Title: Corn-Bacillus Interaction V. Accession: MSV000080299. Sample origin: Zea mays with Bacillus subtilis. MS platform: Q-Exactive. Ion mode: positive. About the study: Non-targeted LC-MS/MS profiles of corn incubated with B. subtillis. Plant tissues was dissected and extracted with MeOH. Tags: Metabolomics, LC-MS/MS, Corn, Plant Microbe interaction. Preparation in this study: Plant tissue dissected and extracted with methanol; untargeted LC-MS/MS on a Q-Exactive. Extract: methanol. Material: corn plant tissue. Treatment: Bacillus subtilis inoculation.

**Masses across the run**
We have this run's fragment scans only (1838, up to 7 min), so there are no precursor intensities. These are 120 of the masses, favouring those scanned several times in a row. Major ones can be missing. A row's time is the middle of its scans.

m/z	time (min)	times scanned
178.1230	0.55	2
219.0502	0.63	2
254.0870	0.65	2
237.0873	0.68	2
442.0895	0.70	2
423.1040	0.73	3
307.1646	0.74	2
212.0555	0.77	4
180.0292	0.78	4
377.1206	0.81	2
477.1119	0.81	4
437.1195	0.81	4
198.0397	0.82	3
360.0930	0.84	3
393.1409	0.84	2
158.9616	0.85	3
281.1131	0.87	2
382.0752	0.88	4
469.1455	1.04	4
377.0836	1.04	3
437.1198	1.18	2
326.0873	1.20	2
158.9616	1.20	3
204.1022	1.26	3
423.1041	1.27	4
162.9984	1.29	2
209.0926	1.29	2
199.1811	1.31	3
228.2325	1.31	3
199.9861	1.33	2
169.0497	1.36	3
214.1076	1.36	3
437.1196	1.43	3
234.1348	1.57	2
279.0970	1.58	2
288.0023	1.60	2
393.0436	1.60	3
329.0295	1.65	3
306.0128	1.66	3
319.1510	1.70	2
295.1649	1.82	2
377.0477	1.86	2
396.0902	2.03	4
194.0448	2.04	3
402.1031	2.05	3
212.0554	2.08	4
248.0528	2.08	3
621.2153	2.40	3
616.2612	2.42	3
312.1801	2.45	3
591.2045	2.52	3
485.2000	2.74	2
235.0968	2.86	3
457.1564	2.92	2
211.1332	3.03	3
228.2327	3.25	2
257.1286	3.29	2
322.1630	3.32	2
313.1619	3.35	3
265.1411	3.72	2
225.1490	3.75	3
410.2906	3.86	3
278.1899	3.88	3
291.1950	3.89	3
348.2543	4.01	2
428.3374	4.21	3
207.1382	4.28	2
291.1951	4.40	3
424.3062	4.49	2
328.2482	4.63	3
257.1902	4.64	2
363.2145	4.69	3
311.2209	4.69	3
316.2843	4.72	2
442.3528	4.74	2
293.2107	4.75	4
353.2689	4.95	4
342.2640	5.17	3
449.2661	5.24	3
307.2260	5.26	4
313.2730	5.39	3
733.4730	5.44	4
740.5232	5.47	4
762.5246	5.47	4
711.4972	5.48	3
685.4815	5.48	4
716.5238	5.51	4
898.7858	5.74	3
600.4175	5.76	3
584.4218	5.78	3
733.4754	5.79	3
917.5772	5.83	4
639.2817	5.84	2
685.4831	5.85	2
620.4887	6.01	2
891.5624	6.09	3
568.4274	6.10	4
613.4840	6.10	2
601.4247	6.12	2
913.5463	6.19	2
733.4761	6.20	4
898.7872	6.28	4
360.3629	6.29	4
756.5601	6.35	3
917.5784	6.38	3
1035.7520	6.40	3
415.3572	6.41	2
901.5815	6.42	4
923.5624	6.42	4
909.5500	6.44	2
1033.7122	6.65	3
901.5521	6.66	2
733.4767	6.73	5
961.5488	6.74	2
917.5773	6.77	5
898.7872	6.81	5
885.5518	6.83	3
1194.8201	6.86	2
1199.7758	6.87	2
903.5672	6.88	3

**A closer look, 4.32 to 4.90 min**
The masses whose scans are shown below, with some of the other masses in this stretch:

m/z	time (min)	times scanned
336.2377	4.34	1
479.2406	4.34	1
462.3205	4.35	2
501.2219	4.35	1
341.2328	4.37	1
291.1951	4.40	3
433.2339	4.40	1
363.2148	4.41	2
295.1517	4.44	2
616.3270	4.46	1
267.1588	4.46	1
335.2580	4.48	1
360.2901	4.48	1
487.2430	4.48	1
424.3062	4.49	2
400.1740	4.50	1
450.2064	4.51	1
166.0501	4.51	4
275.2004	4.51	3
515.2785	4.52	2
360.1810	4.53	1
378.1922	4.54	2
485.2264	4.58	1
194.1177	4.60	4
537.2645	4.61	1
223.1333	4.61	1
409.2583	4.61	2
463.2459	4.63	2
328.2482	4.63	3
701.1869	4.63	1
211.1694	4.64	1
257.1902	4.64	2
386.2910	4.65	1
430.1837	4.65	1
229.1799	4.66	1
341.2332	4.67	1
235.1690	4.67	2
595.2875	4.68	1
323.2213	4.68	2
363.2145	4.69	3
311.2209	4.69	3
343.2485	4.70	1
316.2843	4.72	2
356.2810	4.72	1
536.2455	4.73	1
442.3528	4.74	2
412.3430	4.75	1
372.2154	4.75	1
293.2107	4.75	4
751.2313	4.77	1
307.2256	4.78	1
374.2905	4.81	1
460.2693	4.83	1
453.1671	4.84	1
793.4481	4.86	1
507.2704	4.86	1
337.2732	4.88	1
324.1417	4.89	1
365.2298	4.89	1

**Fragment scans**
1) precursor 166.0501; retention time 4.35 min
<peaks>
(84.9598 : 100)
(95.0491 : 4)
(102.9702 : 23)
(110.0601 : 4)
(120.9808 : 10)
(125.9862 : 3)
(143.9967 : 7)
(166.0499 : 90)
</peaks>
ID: Reads as calcium adduct ion (CaC2H12N3O3+).

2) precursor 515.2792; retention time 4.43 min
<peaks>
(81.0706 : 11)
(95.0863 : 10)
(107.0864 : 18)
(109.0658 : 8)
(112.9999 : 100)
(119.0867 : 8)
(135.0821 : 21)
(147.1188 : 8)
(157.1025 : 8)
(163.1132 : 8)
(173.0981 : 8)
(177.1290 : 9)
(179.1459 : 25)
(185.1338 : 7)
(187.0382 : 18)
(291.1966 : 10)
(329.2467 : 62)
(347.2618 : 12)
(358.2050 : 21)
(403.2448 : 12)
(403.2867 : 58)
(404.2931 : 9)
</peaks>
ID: Best ion formula, uncertain: C28H44NaO5S+. Another ion of the same compound would help confirm this.
Annotated peaks:
- 81.0706 C6H9+
- 95.0863 C7H11+
- 107.0864 C8H11+
- 109.0658 C7H9O+
- 187.0382 C11H7O3+
- 291.1966 C18H27O3+
- 347.2618 C19H39O3S+ (C9H5NaO2 lost)

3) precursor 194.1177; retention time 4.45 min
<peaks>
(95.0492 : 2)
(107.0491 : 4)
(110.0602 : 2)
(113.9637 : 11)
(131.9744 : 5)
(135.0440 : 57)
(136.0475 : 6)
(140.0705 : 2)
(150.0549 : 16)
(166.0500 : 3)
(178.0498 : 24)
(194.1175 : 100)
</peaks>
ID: Likely formula C11H15NO2 ([M+H]+, ion C11H16NO2+).
Annotated peaks:
- 107.0491 C7H7O+ (C4H9NO lost)
- 135.0440 C8H7O2+ (C3H9N lost)
- 150.0549 C8H8NO2+ (C3H8 lost)
- 194.1175 C11H16NO2+ precursor

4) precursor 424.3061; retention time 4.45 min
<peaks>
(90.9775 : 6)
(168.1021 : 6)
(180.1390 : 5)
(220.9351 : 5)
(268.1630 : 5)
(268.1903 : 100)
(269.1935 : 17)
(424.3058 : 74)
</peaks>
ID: Ranked ion formulas (unconfirmed): C24H42NO5+, score 0.70. Under C24H42NO5+: fragments: 268.1903 C15H26NO3+, 180.1390 C11H18NO+, 168.1021 C9H14NO2+.

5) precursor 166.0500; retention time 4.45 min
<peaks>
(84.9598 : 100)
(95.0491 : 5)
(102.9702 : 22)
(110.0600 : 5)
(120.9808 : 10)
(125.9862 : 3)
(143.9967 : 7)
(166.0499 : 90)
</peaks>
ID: Reads as calcium adduct ion (CaC2H12N3O3+).

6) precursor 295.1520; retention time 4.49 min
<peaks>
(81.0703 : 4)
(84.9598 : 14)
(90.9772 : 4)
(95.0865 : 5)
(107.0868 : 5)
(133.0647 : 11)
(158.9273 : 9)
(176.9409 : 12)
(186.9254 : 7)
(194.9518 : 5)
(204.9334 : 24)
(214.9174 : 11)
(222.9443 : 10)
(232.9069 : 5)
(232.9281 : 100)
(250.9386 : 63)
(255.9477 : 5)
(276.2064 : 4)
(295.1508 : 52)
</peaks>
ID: Likely formula C14H24O5 ([M+Na]+, ion C14H24NaO5+). Some main peaks are unassigned, so the spectrum may be mixed.

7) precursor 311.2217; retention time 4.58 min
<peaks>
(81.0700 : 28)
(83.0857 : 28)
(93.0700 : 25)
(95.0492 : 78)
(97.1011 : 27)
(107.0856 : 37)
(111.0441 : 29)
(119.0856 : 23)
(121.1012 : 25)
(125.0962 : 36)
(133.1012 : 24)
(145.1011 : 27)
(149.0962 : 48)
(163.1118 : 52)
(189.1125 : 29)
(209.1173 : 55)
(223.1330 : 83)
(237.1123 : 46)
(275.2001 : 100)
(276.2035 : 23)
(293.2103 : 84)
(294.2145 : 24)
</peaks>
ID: Composition C18H31O4+; not identified further.
Annotated peaks:
- 81.0700 C6H9+
- 83.0857 C6H11+
- 93.0700 C7H9+
- 95.0492 C6H7O+
- 97.1011 C7H13+
- 107.0856 C8H11+
- 111.0441 C6H7O2+
- 119.0856 C9H11+ (C9H20O4 lost)
- 121.1012 C9H13+ (C9H18O4 lost)
- 125.0962 C8H13O+ (C10H18O3 lost)
- 133.1012 C10H13+ (C8H18O4 lost)
- 145.1011 C11H13+
- 149.0962 C10H13O+ (C8H18O3 lost)
- 163.1118 C11H15O+ (C7H16O3 lost)
- 189.1125 C9H17O4+ (C9H14 lost)
- 209.1173 C12H17O3+ (C6H14O lost)
- 223.1330 C13H19O3+ (C5H12O lost)
- 275.2001 C18H27O2+ (2 H2O lost)
- 293.2103 C18H29O3+ (H2O lost)

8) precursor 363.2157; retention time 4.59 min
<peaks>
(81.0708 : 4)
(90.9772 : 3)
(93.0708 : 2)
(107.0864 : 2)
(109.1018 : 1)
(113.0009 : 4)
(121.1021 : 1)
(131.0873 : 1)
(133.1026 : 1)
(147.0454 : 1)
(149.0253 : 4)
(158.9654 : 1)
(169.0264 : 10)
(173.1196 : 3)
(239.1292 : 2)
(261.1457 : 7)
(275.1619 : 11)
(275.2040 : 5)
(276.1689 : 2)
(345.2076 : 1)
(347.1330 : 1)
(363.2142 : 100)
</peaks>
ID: Likely formula C19H32O5 ([M+Na]+, ion C19H32NaO5+).
Annotated peaks:
- 81.0708 C6H9+
- 93.0708 C7H9+
- 107.0864 C8H11+
- 109.1018 C8H13+
- 121.1021 C9H13+
- 261.1457 C14H22NaO3+ (C5H10O2 lost)
- 275.1619 C15H24NaO3+ (C4H8O2 lost)
- 363.2142 C19H32NaO5+ precursor

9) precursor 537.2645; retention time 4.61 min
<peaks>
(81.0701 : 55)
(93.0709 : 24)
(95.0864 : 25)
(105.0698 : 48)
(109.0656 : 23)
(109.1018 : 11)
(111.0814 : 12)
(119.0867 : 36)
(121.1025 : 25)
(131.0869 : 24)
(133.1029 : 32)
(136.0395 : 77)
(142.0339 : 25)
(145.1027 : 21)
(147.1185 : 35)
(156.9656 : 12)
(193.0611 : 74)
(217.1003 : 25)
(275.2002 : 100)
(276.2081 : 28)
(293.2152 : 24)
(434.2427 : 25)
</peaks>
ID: Small ions: 109.1018 C8H13+, 109.0656 C7H9O+, 105.0698 C8H9+, 81.0701 C6H9+.

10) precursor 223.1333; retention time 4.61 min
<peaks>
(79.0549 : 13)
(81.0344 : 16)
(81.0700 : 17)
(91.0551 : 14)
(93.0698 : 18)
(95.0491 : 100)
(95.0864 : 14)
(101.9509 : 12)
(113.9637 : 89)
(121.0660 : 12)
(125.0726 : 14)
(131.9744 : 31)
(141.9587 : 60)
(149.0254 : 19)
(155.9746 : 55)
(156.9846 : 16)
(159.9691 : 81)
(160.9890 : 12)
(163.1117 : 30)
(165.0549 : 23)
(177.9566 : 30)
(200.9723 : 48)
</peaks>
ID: Composition C13H19O3+; not identified further. May be an in-source fragment. Some main peaks are unassigned, so the spectrum may be mixed.

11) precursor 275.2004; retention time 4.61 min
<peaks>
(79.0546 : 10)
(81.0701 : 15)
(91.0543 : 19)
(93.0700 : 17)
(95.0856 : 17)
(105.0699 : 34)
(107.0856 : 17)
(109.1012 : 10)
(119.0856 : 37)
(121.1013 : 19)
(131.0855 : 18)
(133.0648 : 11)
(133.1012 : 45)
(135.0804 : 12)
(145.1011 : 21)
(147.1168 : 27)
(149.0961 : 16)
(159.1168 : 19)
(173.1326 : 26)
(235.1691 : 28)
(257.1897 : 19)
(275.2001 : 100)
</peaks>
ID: Composition C18H27O2+; not identified further.
Annotated peaks:
- 79.0546 C6H7+ (C12H20O2 lost)
- 81.0701 C6H9+ (C12H18O2 lost)
- 91.0543 C7H7+ (C11H20O2 lost)
- 93.0700 C7H9+ (C11H18O2 lost)
- 95.0856 C7H11+ (C11H16O2 lost)
- 105.0699 C8H9+ (C10H18O2 lost)
- 107.0856 C8H11+ (C10H16O2 lost)
- 109.1012 C8H13+ (C10H14O2 lost)
- 119.0856 C9H11+ (C9H16O2 lost)
- 121.1013 C9H13+ (C9H14O2 lost)
- 131.0855 C10H11+ (C8H16O2 lost)
- 133.0648 C9H9O+ (C9H18O lost)
- 133.1012 C10H13+ (C8H14O2 lost)
- 135.0804 C9H11O+ (C9H16O lost)
- 145.1011 C11H13+ (C7H14O2 lost)
- 147.1168 C11H15+ (C7H12O2 lost)
- 149.0961 C10H13O+ (C8H14O lost)
- 159.1168 C12H15+ (C6H12O2 lost)
- 173.1326 C13H17+ (C5H10O2 lost)
- 235.1691 C15H23O2+ (C3H4 lost)
- 257.1897 C18H25O+ (H2O lost)
- 275.2001 C18H27O2+ precursor

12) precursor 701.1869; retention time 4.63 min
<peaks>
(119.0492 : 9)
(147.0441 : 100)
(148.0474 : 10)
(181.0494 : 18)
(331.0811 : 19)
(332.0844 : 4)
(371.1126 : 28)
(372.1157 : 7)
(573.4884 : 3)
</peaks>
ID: Ranked ion formulas (unconfirmed): C29H37N2O16S+, score 0.09.

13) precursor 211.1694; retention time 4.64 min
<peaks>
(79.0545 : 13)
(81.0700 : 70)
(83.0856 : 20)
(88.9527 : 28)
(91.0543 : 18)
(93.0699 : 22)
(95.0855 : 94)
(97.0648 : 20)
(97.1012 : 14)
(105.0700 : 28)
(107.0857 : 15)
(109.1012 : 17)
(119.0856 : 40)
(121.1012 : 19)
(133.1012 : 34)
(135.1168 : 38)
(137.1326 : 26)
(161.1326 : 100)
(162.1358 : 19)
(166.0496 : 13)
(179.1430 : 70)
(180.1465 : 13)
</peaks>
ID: Tentatively the lipid FA 12:2 methyl ester (C13H22O2, [M+H]+).
Annotated peaks:
- 79.0545 C6H7+ (C7H16O2 lost)
- 81.0700 C6H9+ (C7H14O2 lost)
- 83.0856 C6H11+ (C7H12O2 lost)
- 91.0543 C7H7+
- 93.0699 C7H9+ (C6H14O2 lost)
- 95.0855 C7H11+ (C6H12O2 lost)
- 97.0648 C6H9O+ (C7H14O lost)
- 97.1012 C7H13+ (C6H10O2 lost)
- 105.0700 C8H9+
- 107.0857 C8H11+ (C5H12O2 lost)
- 109.1012 C8H13+ (C5H10O2 lost)
- 121.1012 C9H13+ (C4H10O2 lost)
- 133.1012 C10H13+
- 135.1168 C10H15+ (C3H8O2 lost)
- 137.1326 C10H17+ (C3H6O2 lost)
- 161.1326 C12H17+
- 179.1430 C12H19O+ (CH4O lost)

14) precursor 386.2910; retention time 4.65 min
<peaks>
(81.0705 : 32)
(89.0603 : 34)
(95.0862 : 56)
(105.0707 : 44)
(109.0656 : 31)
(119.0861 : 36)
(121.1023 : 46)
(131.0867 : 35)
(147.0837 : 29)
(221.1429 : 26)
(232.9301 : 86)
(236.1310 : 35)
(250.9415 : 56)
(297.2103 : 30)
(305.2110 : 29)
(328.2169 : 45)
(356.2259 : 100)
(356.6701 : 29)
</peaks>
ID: Best ion formula, uncertain: C21H40NO5+.

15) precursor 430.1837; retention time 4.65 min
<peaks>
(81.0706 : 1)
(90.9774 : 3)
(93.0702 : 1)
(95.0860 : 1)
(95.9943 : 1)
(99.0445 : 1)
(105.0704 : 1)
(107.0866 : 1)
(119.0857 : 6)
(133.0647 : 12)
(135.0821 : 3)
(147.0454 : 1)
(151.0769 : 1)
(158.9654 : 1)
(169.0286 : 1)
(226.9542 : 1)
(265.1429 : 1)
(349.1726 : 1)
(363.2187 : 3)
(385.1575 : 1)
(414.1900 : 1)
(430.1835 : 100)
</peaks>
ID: Composition C21H29NNaO7+; not identified further. Another ion of the same compound would help confirm this.
Annotated peaks:
- 81.0706 C6H9+
- 93.0702 C7H9+
- 95.0860 C7H11+
- 99.0445 C5H7O2+
- 105.0704 C8H9+
- 107.0866 C8H11+
- 119.0857 C9H11+
- 133.0647 C9H9O+
- 265.1429 C15H21O4+ (C6H8NNaO3 lost)
- 430.1835 C21H29NNaO7+ precursor

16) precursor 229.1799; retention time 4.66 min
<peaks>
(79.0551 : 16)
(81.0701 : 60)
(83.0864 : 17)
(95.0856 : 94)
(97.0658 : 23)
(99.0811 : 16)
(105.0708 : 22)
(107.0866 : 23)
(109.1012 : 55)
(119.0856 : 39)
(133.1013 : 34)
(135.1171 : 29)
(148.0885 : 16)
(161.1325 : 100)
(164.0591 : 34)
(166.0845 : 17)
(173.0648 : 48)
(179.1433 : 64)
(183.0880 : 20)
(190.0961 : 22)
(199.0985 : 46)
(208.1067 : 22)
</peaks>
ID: Likely formula C13H24O3 ([M+H]+, ion C13H25O3+).
Annotated peaks:
- 79.0551 C6H7+
- 81.0701 C6H9+ (C7H16O3 lost)
- 83.0864 C6H11+ (C7H14O3 lost)
- 95.0856 C7H11+ (C6H14O3 lost)
- 97.0658 C6H9O+ (C7H16O2 lost)
- 99.0811 C6H11O+ (C7H14O2 lost)
- 105.0708 C8H9+
- 109.1012 C8H13+ (C5H12O3 lost)
- 119.0856 C9H11+
- 133.1013 C10H13+
- 135.1171 C10H15+
- 161.1325 C12H17+
- 179.1433 C12H19O+
Chance of each structure for C13H24O3 [M+H]+:
- methyl 11-oxododecanoate, COC(=O)CCCCCCCCCC(C)=O: 34%
- not listed: 66%

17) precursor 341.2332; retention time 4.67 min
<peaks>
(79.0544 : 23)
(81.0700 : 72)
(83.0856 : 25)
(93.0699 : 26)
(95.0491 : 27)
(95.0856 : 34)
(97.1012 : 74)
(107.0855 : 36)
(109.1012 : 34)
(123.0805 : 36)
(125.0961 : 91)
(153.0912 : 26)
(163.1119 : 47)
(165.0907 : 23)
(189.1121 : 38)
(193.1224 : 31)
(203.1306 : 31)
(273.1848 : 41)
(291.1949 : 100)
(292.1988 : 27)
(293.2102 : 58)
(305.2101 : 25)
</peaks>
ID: Elutes with scan 8, and the two masses fit one molecule, C19H32O5, as [M+Na]+ there and [M+H]+ here. So this ion is probably C19H33O5+.
Annotated peaks:
- 79.0544 C6H7+
- 81.0700 C6H9+
- 83.0856 C6H11+
- 93.0699 C7H9+
- 95.0491 C6H7O+
- 95.0856 C7H11+
- 97.1012 C7H13+
- 107.0855 C8H11+
- 109.1012 C8H13+
- 123.0805 C8H11O+
- 125.0961 C8H13O+
- 153.0912 C9H13O2+ (C10H20O3 lost)
- 163.1119 C11H15O+ (C8H18O4 lost)
- 165.0907 C10H13O2+ (C9H20O3 lost)
- 189.1121 C9H17O4+ (C10H16O lost)
- 193.1224 C12H17O2+ (C7H16O3 lost)
- 273.1848 C18H25O2+
- 291.1949 C18H27O3+
- 293.2102 C18H29O3+ (CH4O2 lost)
- 305.2101 C19H29O3+ (2 H2O lost)

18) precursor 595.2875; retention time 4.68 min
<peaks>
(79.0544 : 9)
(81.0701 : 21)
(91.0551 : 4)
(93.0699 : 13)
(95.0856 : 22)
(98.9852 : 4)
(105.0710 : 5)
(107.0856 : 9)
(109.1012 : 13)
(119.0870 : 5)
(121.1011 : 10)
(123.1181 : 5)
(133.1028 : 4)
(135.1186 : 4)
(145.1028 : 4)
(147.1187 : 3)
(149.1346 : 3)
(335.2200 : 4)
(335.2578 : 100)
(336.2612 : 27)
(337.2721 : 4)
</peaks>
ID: Probably LPI 18:3, C27H47O12P, as [M+H]+.
Annotated peaks:
- 79.0544 C6H7+
- 81.0701 C6H9+
- 91.0551 C7H7+
- 93.0699 C7H9+
- 95.0856 C7H11+
- 107.0856 C8H11+
- 109.1012 C8H13+
- 121.1011 C9H13+
- 335.2578 C21H35O3+

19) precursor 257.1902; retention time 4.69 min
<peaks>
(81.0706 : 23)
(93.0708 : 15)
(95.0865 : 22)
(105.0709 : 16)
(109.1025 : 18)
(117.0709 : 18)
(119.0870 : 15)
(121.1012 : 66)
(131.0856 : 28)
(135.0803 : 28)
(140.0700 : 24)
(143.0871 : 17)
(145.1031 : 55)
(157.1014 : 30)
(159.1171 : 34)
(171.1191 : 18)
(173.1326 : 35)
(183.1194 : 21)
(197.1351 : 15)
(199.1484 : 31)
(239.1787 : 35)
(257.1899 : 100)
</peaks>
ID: Composition C18H25O+; not identified further.
Annotated peaks:
- 81.0706 C6H9+ (C12H16O lost)
- 93.0708 C7H9+ (C11H16O lost)
- 95.0865 C7H11+ (C11H14O lost)
- 105.0709 C8H9+ (C10H16O lost)
- 121.1012 C9H13+ (C9H12O lost)
- 131.0856 C10H11+ (C8H14O lost)
- 135.0803 C9H11O+ (C9H14 lost)
- 157.1014 C12H13+ (C6H12O lost)
- 159.1171 C12H15+ (C6H10O lost)
- 173.1326 C13H17+ (C5H8O lost)
- 199.1484 C15H19+ (C3H6O lost)
- 239.1787 C18H23+ (H2O lost)
- 257.1899 C18H25O+ precursor

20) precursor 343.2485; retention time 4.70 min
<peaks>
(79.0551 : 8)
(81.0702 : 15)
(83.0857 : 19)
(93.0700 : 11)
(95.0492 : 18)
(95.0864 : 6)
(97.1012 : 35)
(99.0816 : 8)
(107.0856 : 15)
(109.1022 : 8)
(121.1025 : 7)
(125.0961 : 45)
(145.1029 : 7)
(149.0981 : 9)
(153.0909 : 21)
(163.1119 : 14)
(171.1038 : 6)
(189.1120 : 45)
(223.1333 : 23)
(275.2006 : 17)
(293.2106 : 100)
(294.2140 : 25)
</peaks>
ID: Tentatively the lipid FA 18:2;O3 methyl ester (C19H34O5, [M+H]+).
Annotated peaks:
- 79.0551 C6H7+
- 81.0702 C6H9+
- 83.0857 C6H11+
- 93.0700 C7H9+
- 95.0492 C6H7O+
- 95.0864 C7H11+
- 97.1012 C7H13+
- 107.0856 C8H11+
- 109.1022 C8H13+
- 125.0961 C8H13O+
- 153.0909 C9H13O2+ (C10H22O3 lost)
- 163.1119 C11H15O+
- 189.1120 C9H17O4+ (C10H18O lost)
- 275.2006 C18H27O2+
- 293.2106 C18H29O3+

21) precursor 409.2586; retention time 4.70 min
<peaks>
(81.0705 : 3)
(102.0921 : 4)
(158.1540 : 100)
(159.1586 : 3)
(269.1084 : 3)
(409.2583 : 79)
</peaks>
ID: Best ion formula, uncertain: C23H37O6+. A better scan would help confirm this. Some main peaks are unassigned, so the spectrum may be mixed.

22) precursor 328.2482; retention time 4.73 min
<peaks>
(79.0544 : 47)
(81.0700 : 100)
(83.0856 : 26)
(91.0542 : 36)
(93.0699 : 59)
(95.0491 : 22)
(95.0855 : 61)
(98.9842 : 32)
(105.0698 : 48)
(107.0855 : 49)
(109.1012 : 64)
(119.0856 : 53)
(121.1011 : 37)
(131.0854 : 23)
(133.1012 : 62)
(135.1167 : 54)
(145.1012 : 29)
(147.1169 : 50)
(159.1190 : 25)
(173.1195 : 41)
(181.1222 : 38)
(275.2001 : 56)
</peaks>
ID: Composition C18H34NO4+; not identified further.
Annotated peaks:
- 79.0544 C6H7+
- 81.0700 C6H9+
- 83.0856 C6H11+
- 91.0542 C7H7+
- 93.0699 C7H9+
- 95.0491 C6H7O+
- 95.0855 C7H11+
- 105.0698 C8H9+
- 107.0855 C8H11+
- 109.1012 C8H13+
- 119.0856 C9H11+
- 121.1011 C9H13+
- 131.0854 C10H11+
- 133.1012 C10H13+
- 135.1167 C10H15+ (C8H19NO4 lost)
- 145.1012 C11H13+
- 147.1169 C11H15+
- 173.1195 C12H15N+•
- 181.1222 C11H17O2+ (C7H17NO2 lost)
- 275.2001 C18H27O2+ (2 H2O + NH3 lost)

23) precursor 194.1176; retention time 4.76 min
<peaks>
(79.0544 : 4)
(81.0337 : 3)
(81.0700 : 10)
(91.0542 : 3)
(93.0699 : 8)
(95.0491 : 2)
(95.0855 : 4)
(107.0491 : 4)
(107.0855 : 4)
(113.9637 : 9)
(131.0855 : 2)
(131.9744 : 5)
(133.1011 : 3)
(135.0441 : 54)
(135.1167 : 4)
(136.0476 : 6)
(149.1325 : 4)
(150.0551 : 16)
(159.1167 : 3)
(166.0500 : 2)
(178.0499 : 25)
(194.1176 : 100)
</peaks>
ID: Composition C11H16NO2+; not identified further.
Annotated peaks:
- 79.0544 C6H7+ (C5H9NO2 lost)
- 81.0337 C5H5O+ (C6H11NO lost)
- 81.0700 C6H9+ (C5H7NO2 lost)
- 91.0542 C7H7+ (C4H9NO2 lost)
- 93.0699 C7H9+ (C4H7NO2 lost)
- 95.0491 C6H7O+ (C5H9NO lost)
- 95.0855 C7H11+ (C4H5NO2 lost)
- 107.0491 C7H7O+ (C4H9NO lost)
- 107.0855 C8H11+ (C3H5NO2 lost)
- 131.0855 C10H11+ (CH5NO2 lost)
- 133.1011 C10H13+ (CH3NO2 lost)
- 135.0441 C8H7O2+ (C3H9N lost)
- 135.1167 C10H15+ (CHNO2 lost)
- 150.0551 C8H8NO2+ (C3H8 lost)
- 194.1176 C11H16NO2+ precursor

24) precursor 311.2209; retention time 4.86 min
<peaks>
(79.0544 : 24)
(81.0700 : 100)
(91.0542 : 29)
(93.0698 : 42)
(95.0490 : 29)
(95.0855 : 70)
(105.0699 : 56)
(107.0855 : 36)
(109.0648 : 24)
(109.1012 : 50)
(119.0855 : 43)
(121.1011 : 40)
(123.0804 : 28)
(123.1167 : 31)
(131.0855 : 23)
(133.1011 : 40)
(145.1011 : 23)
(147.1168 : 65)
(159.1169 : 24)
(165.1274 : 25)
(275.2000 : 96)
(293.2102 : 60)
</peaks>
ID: Composition C18H31O4+; not identified further. Likely class: Fatty Acyls.
Annotated peaks:
- 79.0544 C6H7+
- 81.0700 C6H9+
- 91.0542 C7H7+
- 93.0698 C7H9+
- 95.0490 C6H7O+
- 95.0855 C7H11+
- 105.0699 C8H9+
- 107.0855 C8H11+
- 109.0648 C7H9O+
- 109.1012 C8H13+
- 119.0855 C9H11+ (C9H20O4 lost)
- 121.1011 C9H13+ (C9H18O4 lost)
- 123.0804 C8H11O+ (C10H20O3 lost)
- 123.1167 C9H15+ (C9H16O4 lost)
- 131.0855 C10H11+
- 133.1011 C10H13+ (C8H18O4 lost)
- 145.1011 C11H13+
- 147.1168 C11H15+ (C7H16O4 lost)
- 159.1169 C12H15+
- 165.1274 C11H17O+ (C7H14O3 lost)
- 275.2000 C18H27O2+ (2 H2O lost)
- 293.2102 C18H29O3+ (H2O lost)

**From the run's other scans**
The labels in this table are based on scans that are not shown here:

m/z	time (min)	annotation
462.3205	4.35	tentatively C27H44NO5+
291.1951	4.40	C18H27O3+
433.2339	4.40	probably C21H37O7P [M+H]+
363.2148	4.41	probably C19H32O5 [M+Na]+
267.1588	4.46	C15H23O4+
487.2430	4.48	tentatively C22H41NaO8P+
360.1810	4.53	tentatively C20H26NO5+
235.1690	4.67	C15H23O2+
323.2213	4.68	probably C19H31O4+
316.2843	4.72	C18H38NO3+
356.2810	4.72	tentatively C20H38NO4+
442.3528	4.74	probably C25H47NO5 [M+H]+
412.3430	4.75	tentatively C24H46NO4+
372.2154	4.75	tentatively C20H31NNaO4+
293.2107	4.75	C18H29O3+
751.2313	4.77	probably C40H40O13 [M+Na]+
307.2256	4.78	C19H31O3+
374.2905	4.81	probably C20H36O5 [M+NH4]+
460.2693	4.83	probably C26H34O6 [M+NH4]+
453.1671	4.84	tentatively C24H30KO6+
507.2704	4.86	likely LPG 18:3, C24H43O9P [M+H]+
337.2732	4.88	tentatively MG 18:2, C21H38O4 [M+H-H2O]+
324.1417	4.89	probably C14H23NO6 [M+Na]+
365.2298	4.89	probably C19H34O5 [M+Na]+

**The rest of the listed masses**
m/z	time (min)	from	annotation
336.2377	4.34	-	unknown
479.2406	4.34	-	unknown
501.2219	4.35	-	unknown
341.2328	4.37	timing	probably [M+H]+ of the molecule that gives 363.2148 (C19H32O5)
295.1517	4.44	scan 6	probably C14H24O5 [M+Na]+ (the spectrum may be mixed)
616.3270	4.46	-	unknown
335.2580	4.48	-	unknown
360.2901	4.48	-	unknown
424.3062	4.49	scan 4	unknown
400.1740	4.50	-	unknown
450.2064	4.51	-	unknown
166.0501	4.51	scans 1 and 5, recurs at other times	probably a calcium adduct ion (perhaps background, or a peak's tail)
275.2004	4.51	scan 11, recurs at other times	C18H27O2+ (perhaps background, or a peak's tail)
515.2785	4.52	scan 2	tentatively C28H44NaO5S+
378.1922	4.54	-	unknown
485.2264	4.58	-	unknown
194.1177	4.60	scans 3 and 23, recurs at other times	probably C11H15NO2 [M+H]+ (perhaps background, or a peak's tail)
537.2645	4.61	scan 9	unknown
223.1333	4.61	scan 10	probably C13H19O3+ (the spectrum may be mixed)
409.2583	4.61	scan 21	tentatively C23H37O6+ (the spectrum may be mixed)
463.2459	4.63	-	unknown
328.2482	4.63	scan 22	C18H34NO4+
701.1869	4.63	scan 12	unknown
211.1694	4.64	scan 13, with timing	tentatively FA 12:2 methyl ester, C13H22O2 [M+H]+, though it may just be [M+H-H2O]+ of the molecule that gives 229.1799 (C13H24O3)
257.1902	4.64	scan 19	C18H25O+
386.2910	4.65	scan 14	tentatively C21H40NO5+
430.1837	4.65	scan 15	probably C21H29NNaO7+
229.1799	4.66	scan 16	probably C13H24O3 [M+H]+
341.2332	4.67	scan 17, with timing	probably [M+H]+ of the molecule that gives 363.2145 (C19H32O5)
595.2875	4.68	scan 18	likely LPI 18:3, C27H47O12P [M+H]+
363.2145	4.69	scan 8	probably C19H32O5 [M+Na]+
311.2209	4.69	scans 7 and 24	C18H31O4+
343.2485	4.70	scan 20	tentatively FA 18:2;O3 methyl ester, C19H34O5 [M+H]+
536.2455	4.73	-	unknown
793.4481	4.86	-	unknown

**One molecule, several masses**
- At 4.41 min, 2 masses probably come from one molecule, C19H32O5: 363.2148 [M+Na]+ and 341.2328 [M+H]+.
- At 4.69 min, 2 masses probably come from one molecule, C19H32O5: 363.2145 [M+Na]+ and 341.2332 [M+H]+.